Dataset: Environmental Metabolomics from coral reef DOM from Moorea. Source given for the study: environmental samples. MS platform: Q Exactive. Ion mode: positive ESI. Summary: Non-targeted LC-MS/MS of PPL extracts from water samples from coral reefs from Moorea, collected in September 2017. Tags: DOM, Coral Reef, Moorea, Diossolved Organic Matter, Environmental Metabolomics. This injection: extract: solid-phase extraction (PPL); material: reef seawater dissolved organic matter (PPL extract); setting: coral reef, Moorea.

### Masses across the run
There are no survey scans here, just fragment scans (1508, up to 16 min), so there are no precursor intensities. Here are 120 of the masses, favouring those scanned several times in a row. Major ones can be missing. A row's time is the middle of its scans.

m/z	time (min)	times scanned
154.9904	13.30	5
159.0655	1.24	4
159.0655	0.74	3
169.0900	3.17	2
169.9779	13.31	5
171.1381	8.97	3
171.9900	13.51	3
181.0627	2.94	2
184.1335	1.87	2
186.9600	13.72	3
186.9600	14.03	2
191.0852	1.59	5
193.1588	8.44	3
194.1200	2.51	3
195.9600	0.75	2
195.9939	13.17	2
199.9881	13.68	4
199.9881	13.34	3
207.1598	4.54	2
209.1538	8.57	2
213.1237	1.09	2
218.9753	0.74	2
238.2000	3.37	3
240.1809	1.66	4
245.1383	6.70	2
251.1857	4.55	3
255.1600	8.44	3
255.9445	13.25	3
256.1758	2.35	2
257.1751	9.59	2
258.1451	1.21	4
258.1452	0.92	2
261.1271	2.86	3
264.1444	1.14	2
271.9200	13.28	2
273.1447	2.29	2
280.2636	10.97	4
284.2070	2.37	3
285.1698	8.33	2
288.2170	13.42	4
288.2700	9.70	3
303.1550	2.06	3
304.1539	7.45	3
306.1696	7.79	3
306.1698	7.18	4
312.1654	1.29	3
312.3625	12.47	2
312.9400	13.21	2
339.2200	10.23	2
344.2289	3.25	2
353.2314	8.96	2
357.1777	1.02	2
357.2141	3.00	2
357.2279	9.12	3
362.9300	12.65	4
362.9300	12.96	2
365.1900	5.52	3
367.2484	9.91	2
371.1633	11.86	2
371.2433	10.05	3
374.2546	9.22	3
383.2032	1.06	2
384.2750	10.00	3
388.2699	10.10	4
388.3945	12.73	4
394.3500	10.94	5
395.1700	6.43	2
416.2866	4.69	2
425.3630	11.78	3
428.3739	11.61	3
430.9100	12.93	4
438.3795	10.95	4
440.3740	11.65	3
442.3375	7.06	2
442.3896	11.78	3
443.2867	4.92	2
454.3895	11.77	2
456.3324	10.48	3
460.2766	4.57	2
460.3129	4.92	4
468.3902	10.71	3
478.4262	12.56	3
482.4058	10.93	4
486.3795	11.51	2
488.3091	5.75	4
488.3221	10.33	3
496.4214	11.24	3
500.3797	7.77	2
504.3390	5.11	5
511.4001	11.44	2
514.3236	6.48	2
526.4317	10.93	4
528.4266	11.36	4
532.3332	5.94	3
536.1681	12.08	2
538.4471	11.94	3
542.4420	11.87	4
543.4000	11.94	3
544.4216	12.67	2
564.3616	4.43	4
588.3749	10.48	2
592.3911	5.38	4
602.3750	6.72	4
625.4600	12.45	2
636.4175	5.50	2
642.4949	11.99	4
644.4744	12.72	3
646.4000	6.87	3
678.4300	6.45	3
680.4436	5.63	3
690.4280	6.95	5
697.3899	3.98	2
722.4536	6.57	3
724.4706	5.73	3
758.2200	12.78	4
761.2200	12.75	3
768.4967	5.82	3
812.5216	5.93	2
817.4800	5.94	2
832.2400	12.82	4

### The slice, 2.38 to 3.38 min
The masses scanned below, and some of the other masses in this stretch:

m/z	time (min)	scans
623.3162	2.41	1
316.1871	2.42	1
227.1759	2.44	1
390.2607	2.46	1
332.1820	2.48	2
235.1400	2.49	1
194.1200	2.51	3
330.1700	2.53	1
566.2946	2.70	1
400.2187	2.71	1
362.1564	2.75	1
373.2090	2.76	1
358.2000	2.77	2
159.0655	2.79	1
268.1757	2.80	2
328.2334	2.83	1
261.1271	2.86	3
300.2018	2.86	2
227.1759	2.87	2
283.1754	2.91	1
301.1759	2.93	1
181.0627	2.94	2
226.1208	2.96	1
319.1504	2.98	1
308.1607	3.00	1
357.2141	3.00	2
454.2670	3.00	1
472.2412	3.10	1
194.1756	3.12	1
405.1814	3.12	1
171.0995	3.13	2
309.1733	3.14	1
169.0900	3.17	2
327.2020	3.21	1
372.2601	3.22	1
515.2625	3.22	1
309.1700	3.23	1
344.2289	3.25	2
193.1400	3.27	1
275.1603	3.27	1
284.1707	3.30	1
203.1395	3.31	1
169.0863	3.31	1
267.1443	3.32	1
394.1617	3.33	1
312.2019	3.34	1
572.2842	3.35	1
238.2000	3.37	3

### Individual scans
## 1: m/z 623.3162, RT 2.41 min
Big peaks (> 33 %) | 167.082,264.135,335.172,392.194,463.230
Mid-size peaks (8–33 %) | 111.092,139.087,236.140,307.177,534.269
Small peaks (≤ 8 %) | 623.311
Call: Low-mass fragments fit 167.082 C8H11N2O2+, 139.087 C7H11N2O+, 111.092 C6H11N2+.

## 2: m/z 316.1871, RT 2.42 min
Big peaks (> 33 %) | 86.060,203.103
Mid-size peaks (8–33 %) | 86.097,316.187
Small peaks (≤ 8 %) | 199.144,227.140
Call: C14H26N3O5+; most likely C14H25N3O5 as [M+H]+. No structure assigned. Estimated probability 0.99.
Peak formulas, by exact mass: m/z 86.060 C4H8NO+ | m/z 86.097 C5H12N+ | m/z 199.144 C10H19N2O2+ loss of C4H7NO3 | m/z 203.103 C8H15N2O4+ loss of C6H11NO | m/z 227.140 C11H19N2O3+ loss of C3H7NO2 | m/z 316.187 precursor

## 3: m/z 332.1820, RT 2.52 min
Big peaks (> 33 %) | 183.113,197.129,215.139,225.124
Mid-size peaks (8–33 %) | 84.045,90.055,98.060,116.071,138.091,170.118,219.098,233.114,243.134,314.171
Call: C14H26N3O6+; most likely C14H25N3O6 as [M+H]+. No structure assigned. Estimated probability 1.00.
Peak formulas, by exact mass: m/z 84.045 C4H6NO+ | m/z 90.055 C3H8NO2+ | m/z 98.060 C5H8NO+ | m/z 116.071 C5H10NO2+ | m/z 138.091 C8H12NO+ loss of C6H14N2O5 | m/z 170.118 C9H16NO2+ loss of C5H10N2O4 | m/z 183.113 C9H15N2O2+ loss of C5H11NO4 | m/z 197.129 C10H17N2O2+ loss of C4H9NO4 | m/z 215.139 C10H19N2O3+ loss of C4H7NO3 | m/z 219.098 C8H15N2O5+ loss of C6H11NO | m/z 225.124 C11H17N2O3+ loss of C3H9NO3 | m/z 233.114 C9H17N2O5+ loss of C5H9NO | m/z 243.134 C11H19N2O4+ loss of C3H7NO2 | m/z 314.171 C14H24N3O5+ loss of H2O

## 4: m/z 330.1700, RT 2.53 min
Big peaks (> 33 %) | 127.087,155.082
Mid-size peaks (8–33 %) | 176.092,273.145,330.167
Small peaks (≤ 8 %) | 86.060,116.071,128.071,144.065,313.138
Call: Low-mass fragments fit 155.082 C7H11N2O2+, 144.065 C6H10NO3+, 127.087 C6H11N2O+, 116.071 C5H10NO2+, 86.060 C4H8NO+.

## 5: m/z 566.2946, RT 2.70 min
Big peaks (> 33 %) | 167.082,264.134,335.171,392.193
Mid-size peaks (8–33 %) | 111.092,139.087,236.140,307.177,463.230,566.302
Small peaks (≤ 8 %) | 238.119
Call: Tentative composition C25H40N7O8+. Estimated probability 0.52.
Peak formulas, by exact mass: m/z 111.092 C6H11N2+ | m/z 139.087 C7H11N2O+ | m/z 167.082 C8H11N2O2+ | m/z 236.140 C12H18N3O2+ | m/z 238.119 C11H16N3O3+ | m/z 264.134 C13H18N3O3+ | m/z 307.177 C15H23N4O3+ | m/z 392.193 C18H26N5O5+ loss of C7H14N2O3 | m/z 463.230 C21H31N6O6+ loss of C4H9NO2

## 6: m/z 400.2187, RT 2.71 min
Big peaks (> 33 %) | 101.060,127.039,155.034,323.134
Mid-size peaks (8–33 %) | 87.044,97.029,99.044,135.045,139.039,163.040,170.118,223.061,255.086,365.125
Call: Tentative composition C16H34NO10+. Estimated probability 0.56.
Peak formulas, by exact mass: m/z 87.044 C4H7O2+ | m/z 97.029 C5H5O2+ | m/z 99.044 C5H7O2+ | m/z 101.060 C5H9O2+ | m/z 127.039 C6H7O3+ | m/z 135.045 C8H7O2+ | m/z 139.039 C7H7O3+ | m/z 155.034 C7H7O4+ | m/z 163.040 C9H7O3+ | m/z 170.118 C9H16NO2+ | m/z 323.134 C13H23O9+

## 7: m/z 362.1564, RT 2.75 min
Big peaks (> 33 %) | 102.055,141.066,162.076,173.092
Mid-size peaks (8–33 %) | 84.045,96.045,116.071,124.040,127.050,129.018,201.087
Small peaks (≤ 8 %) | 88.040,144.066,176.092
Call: C14H24N3O8+; most likely C14H23N3O8 as [M+H]+. No structure assigned. Estimated probability 0.99.
Peak formulas, by exact mass: m/z 84.045 C4H6NO+ | m/z 88.040 C3H6NO2+ | m/z 96.045 C5H6NO+ | m/z 102.055 C4H8NO2+ | m/z 116.071 C5H10NO2+ | m/z 124.040 C6H6NO2+ | m/z 127.050 C5H7N2O2+ | m/z 129.018 C5H5O4+ | m/z 141.066 C6H9N2O2+ | m/z 144.066 C6H10NO3+ | m/z 162.076 C6H12NO4+ | m/z 173.092 C7H13N2O3+ loss of C7H11NO5 | m/z 176.092 C7H14NO4+ loss of C7H10N2O4 | m/z 201.087 C8H13N2O4+ loss of C6H11NO4

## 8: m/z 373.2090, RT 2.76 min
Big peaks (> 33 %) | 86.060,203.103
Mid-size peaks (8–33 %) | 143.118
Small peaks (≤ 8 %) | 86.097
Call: C16H29N4O6+; most likely C16H28N4O6 as [M+H]+. No structure assigned. Estimated probability 0.99.
Peak formulas, by exact mass: m/z 86.060 C4H8NO+ | m/z 86.097 C5H12N+ | m/z 143.118 C7H15N2O+ | m/z 203.103 C8H15N2O4+ loss of C8H14N2O2

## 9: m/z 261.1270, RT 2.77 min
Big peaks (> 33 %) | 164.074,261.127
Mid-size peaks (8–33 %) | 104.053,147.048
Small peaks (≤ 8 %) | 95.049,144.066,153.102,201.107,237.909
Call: C11H21N2O3S+; most likely C11H20N2O3S as [M+H]+. No structure assigned. Estimated probability 0.99.
Chance of each structure for C11H20N2O3S [M+H]+: COC(=O)C(CCSC)NC(=O)C1CCCN1 (in silico), p=22% | none of these, p=78%
Peak formulas, by exact mass: m/z 104.053 C4H10NS+ loss of C7H11NO3 | m/z 144.066 C6H10NO3+ loss of C5H11NS | m/z 147.048 C6H11O2S+ loss of C5H10N2O | m/z 153.102 C8H13N2O+ loss of C3H8O2S | m/z 164.074 C6H14NO2S+ loss of C5H7NO | m/z 261.127 precursor

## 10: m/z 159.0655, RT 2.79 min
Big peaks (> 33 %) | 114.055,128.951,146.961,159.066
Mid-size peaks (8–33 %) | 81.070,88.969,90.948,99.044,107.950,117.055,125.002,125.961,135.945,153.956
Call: Likely inorganic or metal-containing ion. Estimated probability 0.80.

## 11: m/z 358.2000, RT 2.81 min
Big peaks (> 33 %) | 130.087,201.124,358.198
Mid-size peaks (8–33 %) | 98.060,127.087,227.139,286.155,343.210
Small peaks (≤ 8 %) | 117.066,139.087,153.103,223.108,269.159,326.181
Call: Tentative composition C16H28N3O6+. Estimated probability 0.69.
Peak formulas, by exact mass: m/z 98.060 C5H8NO+ | m/z 117.066 C4H9N2O2+ | m/z 127.087 C6H11N2O+ | m/z 130.087 C6H12NO2+ | m/z 139.087 C7H11N2O+ | m/z 153.103 C8H13N2O+ | m/z 201.124 C9H17N2O3+ loss of C7H11NO3 | m/z 223.108 C11H15N2O3+ loss of C5H13NO3 | m/z 227.139 C11H19N2O3+ loss of C5H9NO3 | m/z 286.155 C16H20N3O2+ | m/z 358.198 precursor

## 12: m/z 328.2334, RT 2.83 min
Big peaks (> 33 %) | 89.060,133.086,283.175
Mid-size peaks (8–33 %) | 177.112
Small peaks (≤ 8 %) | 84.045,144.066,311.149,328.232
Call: Tentatively CCOCCOCCOCCOCCOCCOCCO (C14H30O7, [M+NH4]+). Estimated probability 0.63.
Chance of each structure for C14H30O7 [M+NH4]+: CCOCCOCCOCCOCCOCCOCCO, p=63% | none of these, p=37%
Peak formulas, by exact mass: m/z 89.060 C4H9O2+ | m/z 133.086 C6H13O3+ | m/z 177.112 C8H17O4+ | m/z 283.175 C12H27O7+ loss of C2H7N | m/z 328.232 precursor

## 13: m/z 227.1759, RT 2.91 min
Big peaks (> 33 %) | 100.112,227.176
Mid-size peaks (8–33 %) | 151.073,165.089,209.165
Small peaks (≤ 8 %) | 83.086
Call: C12H23N2O2+; most likely C12H22N2O2 as [M+H]+. No structure assigned. Estimated probability 0.81.
Chance of each structure for C12H22N2O2 [M+H]+: 1,8-diazacyclotetradecane-2,7-dione, O=C1CCCCC(=O)NCCCCCCN1, p=42% | none of these, p=58%
Peak formulas, by exact mass: m/z 83.086 C6H11+ loss of C6H12N2O2 | m/z 100.112 C6H14N+ loss of C6H9NO2 | m/z 209.165 C12H21N2O+ loss of H2O | m/z 227.176 precursor

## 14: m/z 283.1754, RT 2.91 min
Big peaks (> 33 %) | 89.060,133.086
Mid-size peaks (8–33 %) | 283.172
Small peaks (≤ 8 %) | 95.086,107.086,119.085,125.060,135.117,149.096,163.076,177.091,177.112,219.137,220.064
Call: Likely Hexaethylene glycol, OCCOCCOCCOCCOCCOCCO (C12H26O7, [M+H]+). Estimated probability 0.79.
Chance of each structure for C12H26O7 [M+H]+: Hexaethylene glycol, OCCOCCOCCOCCOCCOCCO, p=79% | none of these, p=21%
Peak formulas, by exact mass: m/z 89.060 C4H9O2+ (*CCOCCO) | m/z 95.086 C7H11+ | m/z 107.086 C8H11+ | m/z 119.085 C9H11+ | m/z 133.086 C6H13O3+ (*CCOCCOCCO) | m/z 135.117 C10H15+ | m/z 177.112 C8H17O4+ (*CCOCCOCCOCCO) | m/z 283.172 precursor

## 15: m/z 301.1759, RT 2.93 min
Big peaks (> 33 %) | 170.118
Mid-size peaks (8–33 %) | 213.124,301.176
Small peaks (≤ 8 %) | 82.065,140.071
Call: Tentative composition C14H25N2O5+. Another ion of the same compound would help confirm this. Estimated probability 0.61.
Peak formulas, by exact mass: m/z 82.065 C5H8N+ | m/z 170.118 C9H16NO2+ loss of C5H9NO3 | m/z 213.124 C10H17N2O3+ loss of C4H8O2 | m/z 301.176 precursor

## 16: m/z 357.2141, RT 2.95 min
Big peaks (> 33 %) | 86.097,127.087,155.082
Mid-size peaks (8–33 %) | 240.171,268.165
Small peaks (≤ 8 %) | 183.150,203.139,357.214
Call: C16H29N4O5+; most likely C16H28N4O5 as [M+H]+. No structure assigned. Estimated probability 1.00.
Chance of each structure for C16H28N4O5 [M+H]+: CC(C)CC(NC(=O)C1CCCN1C(=O)CN)C(=O)NC(C)C(=O)O (in silico), p=8% | CCC(C)C(NC(=O)C1CCCN1C(=O)CN)C(=O)NC(C)C(=O)O (in silico), p=3% | none of these, p=89%
Peak formulas, by exact mass: m/z 86.097 C5H12N+ | m/z 127.087 C6H11N2O+ | m/z 155.082 C7H11N2O2+ | m/z 183.150 C10H19N2O+ loss of C6H10N2O4 | m/z 203.139 C9H19N2O3+ loss of C7H10N2O2 | m/z 240.171 C12H22N3O2+ loss of C4H7NO3 | m/z 268.165 C13H22N3O3+ loss of C3H7NO2 | m/z 357.214 precursor

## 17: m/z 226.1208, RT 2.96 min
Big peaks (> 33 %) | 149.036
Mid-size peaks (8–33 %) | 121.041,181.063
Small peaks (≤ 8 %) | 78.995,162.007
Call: Mass differences fit C2H7N to 181.063. Candidate ion formulas, none certain: C8H21NO4P+, score 0.42.

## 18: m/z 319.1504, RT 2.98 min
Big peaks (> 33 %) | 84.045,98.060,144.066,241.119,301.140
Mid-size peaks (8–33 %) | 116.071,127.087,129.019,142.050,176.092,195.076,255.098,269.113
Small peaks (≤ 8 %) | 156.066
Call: C13H23N2O7+; most likely C13H22N2O7 as [M+H]+. No structure assigned. Estimated probability 0.97.
Chance of each structure for C13H22N2O7 [M+H]+: COC(=O)CCC(N)C(=O)NC(CCC(=O)OC)C(=O)OC, p=27% | COC(=O)CCC(NC(=O)CCC(N)C(=O)OC)C(=O)OC, p=6% | none of these, p=67%
Peak formulas, by exact mass: m/z 84.045 C4H6NO+ | m/z 98.060 C5H8NO+ | m/z 116.071 C5H10NO2+ | m/z 127.087 C6H11N2O+ loss of C7H12O6 | m/z 129.019 C5H5O4+ loss of C8H18N2O3 | m/z 142.050 C6H8NO3+ loss of C7H15NO4 | m/z 144.066 C6H10NO3+ loss of C7H13NO4 | m/z 156.066 C7H10NO3+ loss of C6H13NO4 | m/z 176.092 C7H14NO4+ loss of C6H9NO3 | m/z 241.119 C11H17N2O4+ loss of C2H6O3 | m/z 255.098 C11H15N2O5+ | m/z 269.113 C12H17N2O5+ | m/z 301.140 C13H21N2O6+ loss of H2O

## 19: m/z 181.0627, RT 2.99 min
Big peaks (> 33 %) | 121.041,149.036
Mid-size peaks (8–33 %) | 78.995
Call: Tentative composition C6H14O4P+. Estimated probability 0.74.
Peak formulas, by exact mass: m/z 149.036 C5H10O3P+ loss of CH4O

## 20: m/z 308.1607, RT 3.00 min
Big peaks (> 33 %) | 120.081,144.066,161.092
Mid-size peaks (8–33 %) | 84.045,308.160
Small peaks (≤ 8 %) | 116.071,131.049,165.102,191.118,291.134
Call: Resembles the [M+H]+ spectrum of Phe-Gln (NC(=O)CCC(NC(=O)C(N)Cc1ccccc1)C(=O)O, m/z 294.1448); the precursor differs by +CH2. That gives C15H21N3O4 ([M+H]+). Reads as one more CH2 (methylated form or homolog). The link is tentative.
Peak formulas, by exact mass: m/z 84.045 C4H6NO+ | m/z 120.081 C8H10N+ loss of C7H12N2O4 | m/z 131.049 C9H7O+ loss of C6H15N3O3 | m/z 144.066 C6H10NO3+ loss of C9H12N2O | m/z 161.092 C6H13N2O3+ loss of C9H9NO | m/z 165.102 C9H13N2O+ loss of C6H9NO3 | m/z 191.118 C11H15N2O+ loss of C4H7NO3 | m/z 291.134 C15H19N2O4+ loss of NH3 | m/z 308.160 precursor

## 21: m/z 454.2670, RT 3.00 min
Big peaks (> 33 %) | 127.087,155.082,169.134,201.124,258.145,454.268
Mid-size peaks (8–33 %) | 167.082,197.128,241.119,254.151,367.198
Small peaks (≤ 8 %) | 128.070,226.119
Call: C21H36N5O6+; most likely C21H35N5O6 as [M+H]+. No structure assigned. Estimated probability 0.96.
Peak formulas, by exact mass: m/z 127.087 C6H11N2O+ | m/z 155.082 C7H11N2O2+ | m/z 167.082 C8H11N2O2+ | m/z 169.134 C9H17N2O+ | m/z 197.128 C10H17N2O2+ | m/z 201.124 C9H17N2O3+ | m/z 226.119 C10H16N3O3+ | m/z 241.119 C11H17N2O4+ | m/z 254.151 C12H20N3O3+ | m/z 258.145 C11H20N3O4+ loss of C10H16N2O2 | m/z 367.198 C17H27N4O5+ loss of C4H9NO | m/z 454.268 precursor

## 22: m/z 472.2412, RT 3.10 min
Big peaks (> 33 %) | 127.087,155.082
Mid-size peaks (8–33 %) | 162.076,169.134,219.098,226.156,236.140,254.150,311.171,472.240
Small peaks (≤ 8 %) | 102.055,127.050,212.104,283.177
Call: Low-mass fragments fit 169.134 C9H17N2O+, 162.076 C6H12NO4+, 155.082 C7H11N2O2+, 127.087 C6H11N2O+. Candidate ion formulas, none certain: C20H34N5O8+, score 0.13.

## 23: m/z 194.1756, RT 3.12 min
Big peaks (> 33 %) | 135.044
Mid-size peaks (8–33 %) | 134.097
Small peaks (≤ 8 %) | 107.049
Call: No confident match or formula.

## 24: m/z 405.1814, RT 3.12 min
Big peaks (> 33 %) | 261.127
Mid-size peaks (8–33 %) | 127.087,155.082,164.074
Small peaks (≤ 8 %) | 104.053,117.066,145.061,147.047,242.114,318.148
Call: Low-mass fragments fit 155.082 C7H11N2O2+, 127.087 C6H11N2O+.

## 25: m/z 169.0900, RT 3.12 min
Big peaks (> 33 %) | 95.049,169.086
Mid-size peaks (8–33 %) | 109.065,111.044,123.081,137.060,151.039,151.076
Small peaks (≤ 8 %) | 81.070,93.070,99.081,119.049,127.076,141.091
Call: Unassigned.

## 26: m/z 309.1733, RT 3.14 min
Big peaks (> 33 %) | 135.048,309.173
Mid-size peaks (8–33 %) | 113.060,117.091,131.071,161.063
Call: Tentative composition C14H29O5S+. Estimated probability 0.59.
Peak formulas, by exact mass: m/z 113.060 C6H9O2+ | m/z 117.091 C6H13O2+ loss of C8H16O3S | m/z 131.071 C6H11O3+ loss of C8H18O2S | m/z 135.048 C5H11O2S+ loss of C9H18O3 | m/z 161.063 C7H13O2S+ loss of C7H16O3 | m/z 309.173 precursor

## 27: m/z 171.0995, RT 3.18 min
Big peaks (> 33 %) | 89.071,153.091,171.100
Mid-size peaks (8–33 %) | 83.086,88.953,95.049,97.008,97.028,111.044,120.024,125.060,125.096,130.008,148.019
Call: Ion formula C7H16NaO3+; adduct and structure open. Another ion of the same compound would help confirm this.

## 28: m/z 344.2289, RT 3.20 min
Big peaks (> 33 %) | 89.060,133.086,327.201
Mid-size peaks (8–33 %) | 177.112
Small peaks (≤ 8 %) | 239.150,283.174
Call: heptaethylene glycol, OCCOCCOCCOCCOCCOCCOCCO; C14H30O8, [M+NH4]+. No standard was run. Estimated probability 0.96.
Chance of each structure for C14H30O8 [M+NH4]+: heptaethylene glycol, OCCOCCOCCOCCOCCOCCOCCO, p=96% | none of these, p=4%
Peak formulas, by exact mass: m/z 89.060 C4H9O2+ (*CCOCCO) | m/z 133.086 C6H13O3+ (*CCOCCOCCO) | m/z 177.112 C8H17O4+ (*CCOCCOCCOCCO) | m/z 327.201 C14H31O8+ loss of NH3

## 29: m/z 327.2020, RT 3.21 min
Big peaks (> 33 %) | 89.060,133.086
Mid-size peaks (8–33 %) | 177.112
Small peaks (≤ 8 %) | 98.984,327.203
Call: Comes out with scan 28, and together they fit one molecule, C14H30O8, as [M+NH4]+ there and [M+H]+ here. Tentatively heptaethylene glycol, OCCOCCOCCOCCOCCOCCOCCO or a related isomer (C14H30O8, [M+H]+). Estimated probability 0.69.
Chance of each structure for C14H30O8 [M+H]+: heptaethylene glycol, OCCOCCOCCOCCOCCOCCOCCO, p=14% | none of these, p=86%
Peak formulas, by exact mass: m/z 89.060 C4H9O2+ | m/z 133.086 C6H13O3+ loss of C8H18O5 | m/z 177.112 C8H17O4+ loss of C6H14O4 | m/z 327.203 precursor

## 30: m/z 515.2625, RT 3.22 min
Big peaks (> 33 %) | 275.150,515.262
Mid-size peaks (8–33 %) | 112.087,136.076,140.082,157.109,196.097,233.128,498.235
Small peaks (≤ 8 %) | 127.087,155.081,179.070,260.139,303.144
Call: C25H35N6O6+; most likely C25H34N6O6 as [M+H]+. No structure assigned. Estimated probability 1.00. Class: Polypeptides.
Chance of each structure for C25H34N6O6 [M+H]+: COC(=O)C(Cc1ccc(O)cc1)NC(=O)C(Cc1ccc(O)cc1)NC(=O)C(N)CCCN=C(N)N (in silico), p=10% | none of these, p=90%
Peak formulas, by exact mass: m/z 112.087 C5H10N3+ | m/z 127.087 C6H11N2O+ | m/z 136.076 C8H10NO+ | m/z 140.082 C6H10N3O+ | m/z 155.081 C7H11N2O2+ | m/z 157.109 C6H13N4O+ | m/z 179.070 C10H11O3+ | m/z 196.097 C10H14NO3+ | m/z 233.128 C13H17N2O2+ | m/z 260.139 C14H18N3O2+ | m/z 275.150 C14H19N4O2+ | m/z 303.144 C12H21N3O6+• | m/z 498.235 C25H32N5O6+ loss of NH3 | m/z 515.262 precursor

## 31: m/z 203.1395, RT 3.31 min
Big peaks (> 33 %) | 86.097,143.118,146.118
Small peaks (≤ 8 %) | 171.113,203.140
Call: Ion formula C9H19N2O3+; adduct and structure open. Estimated probability 1.00. Class: Carboxylic acids and derivatives.
Peak formulas, by exact mass: m/z 86.097 C5H12N+ loss of C4H7NO3 | m/z 143.118 C7H15N2O+ loss of C2H4O2 | m/z 146.118 C7H16NO2+ loss of C2H3NO | m/z 203.140 precursor

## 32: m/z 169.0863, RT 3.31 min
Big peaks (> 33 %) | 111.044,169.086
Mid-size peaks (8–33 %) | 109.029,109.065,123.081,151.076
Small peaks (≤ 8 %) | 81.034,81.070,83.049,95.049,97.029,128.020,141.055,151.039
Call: C9H13O3+; most likely C9H12O3 as [M+H]+. No structure assigned. Estimated probability 0.85.
Peak formulas, by exact mass: m/z 81.070 C6H9+ loss of C3H4O3 | m/z 95.049 C6H7O+ loss of C3H6O2 | m/z 97.029 C5H5O2+ loss of C4H8O | m/z 109.029 C6H5O2+ loss of C3H8O | m/z 109.065 C7H9O+ loss of C2H4O2 | m/z 111.044 C6H7O2+ loss of C3H6O | m/z 123.081 C8H11O+ loss of CH2O2 | m/z 141.055 C7H9O3+ loss of C2H4 | m/z 151.076 C9H11O2+ loss of H2O | m/z 169.086 precursor

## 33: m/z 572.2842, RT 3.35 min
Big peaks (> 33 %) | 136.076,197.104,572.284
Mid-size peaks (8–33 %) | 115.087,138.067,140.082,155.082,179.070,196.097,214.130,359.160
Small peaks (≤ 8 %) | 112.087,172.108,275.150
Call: Low-mass fragments fit 172.108 C7H14N3O2+, 155.082 C7H11N2O2+, 140.082 C6H10N3O+, 138.067 C6H8N3O+, 136.076 C8H10NO+, 115.087 C5H11N2O+, 112.087 C5H10N3+. Commonly read as 136.076 (tyrosine immonium), though other structures fit. Candidate ion formulas, none certain: C27H38N7O7+, score 0.10.

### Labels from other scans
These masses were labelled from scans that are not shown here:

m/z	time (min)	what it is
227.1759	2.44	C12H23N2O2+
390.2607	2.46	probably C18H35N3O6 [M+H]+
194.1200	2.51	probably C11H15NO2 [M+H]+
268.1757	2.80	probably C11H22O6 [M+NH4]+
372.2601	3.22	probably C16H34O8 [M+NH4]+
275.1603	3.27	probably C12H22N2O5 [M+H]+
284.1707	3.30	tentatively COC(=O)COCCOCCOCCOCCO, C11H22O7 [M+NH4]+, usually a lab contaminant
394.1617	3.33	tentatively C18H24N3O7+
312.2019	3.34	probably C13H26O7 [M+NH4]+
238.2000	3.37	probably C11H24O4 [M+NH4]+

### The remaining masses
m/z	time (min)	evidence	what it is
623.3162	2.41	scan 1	unlabelled
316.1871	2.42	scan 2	probably C14H25N3O5 [M+H]+
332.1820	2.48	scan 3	probably C14H25N3O6 [M+H]+
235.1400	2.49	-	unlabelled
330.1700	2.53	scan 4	unlabelled
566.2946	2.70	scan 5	tentatively C25H40N7O8+
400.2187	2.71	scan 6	tentatively C16H34NO10+
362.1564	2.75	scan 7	probably C14H23N3O8 [M+H]+
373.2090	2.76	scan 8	probably C16H28N4O6 [M+H]+
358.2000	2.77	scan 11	tentatively C16H28N3O6+
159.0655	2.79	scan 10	probably an inorganic or metal-containing ion
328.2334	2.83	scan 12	tentatively CCOCCOCCOCCOCCOCCOCCO, C14H30O7 [M+NH4]+, usually a lab contaminant
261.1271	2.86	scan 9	probably C11H20N2O3S [M+H]+
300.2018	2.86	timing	probably [M+NH4]+ of the molecule that gives 283.1754 (likely Hexaethylene glycol), usually a lab contaminant
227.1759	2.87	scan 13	probably C12H22N2O2 [M+H]+
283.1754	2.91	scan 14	likely Hexaethylene glycol, C12H26O7 [M+H]+, usually a lab contaminant
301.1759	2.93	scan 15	tentatively C14H25N2O5+
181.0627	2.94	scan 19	tentatively C6H14O4P+
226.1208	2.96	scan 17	unlabelled
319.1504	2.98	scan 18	probably C13H22N2O7 [M+H]+
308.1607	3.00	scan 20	probably C15H21N3O4 [M+H]+
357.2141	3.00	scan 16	probably C16H28N4O5 [M+H]+
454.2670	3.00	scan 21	probably C21H35N5O6 [M+H]+
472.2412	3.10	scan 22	unlabelled
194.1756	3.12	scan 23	unlabelled
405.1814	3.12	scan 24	unlabelled
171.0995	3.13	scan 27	probably C7H16NaO3+
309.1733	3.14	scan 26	tentatively C14H29O5S+
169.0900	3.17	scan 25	unlabelled
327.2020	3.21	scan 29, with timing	probably [M+H]+ of the molecule that gives 344.2289 (heptaethylene glycol), usually a lab contaminant
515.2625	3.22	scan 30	probably C25H34N6O6 [M+H]+
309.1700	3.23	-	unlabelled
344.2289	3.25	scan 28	heptaethylene glycol, C14H30O8 [M+NH4]+, usually a lab contaminant
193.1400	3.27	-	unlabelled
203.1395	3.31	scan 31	C9H19N2O3+
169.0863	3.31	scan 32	probably C9H12O3 [M+H]+
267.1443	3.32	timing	probably [M+H]+ of the molecule that gives 284.1707 (tentatively COC(=O)COCCOCCOCCOCCO), usually a lab contaminant
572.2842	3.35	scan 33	unlabelled

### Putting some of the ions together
- At 2.91 min, 2 masses probably come from one molecule, likely Hexaethylene glycol (C12H26O7), usually a lab contaminant: 283.1754 [M+H]+ and 300.2018 [M+NH4]+.
- At 3.25 min, 2 masses probably come from one molecule, heptaethylene glycol (C14H30O8), usually a lab contaminant: 344.2289 [M+NH4]+ and 327.2020 [M+H]+.
- At 3.30 min, 2 masses probably come from one molecule, tentatively COC(=O)COCCOCCOCCOCCO (C11H22O7), usually a lab contaminant: 284.1707 [M+NH4]+ and 267.1443 [M+H]+.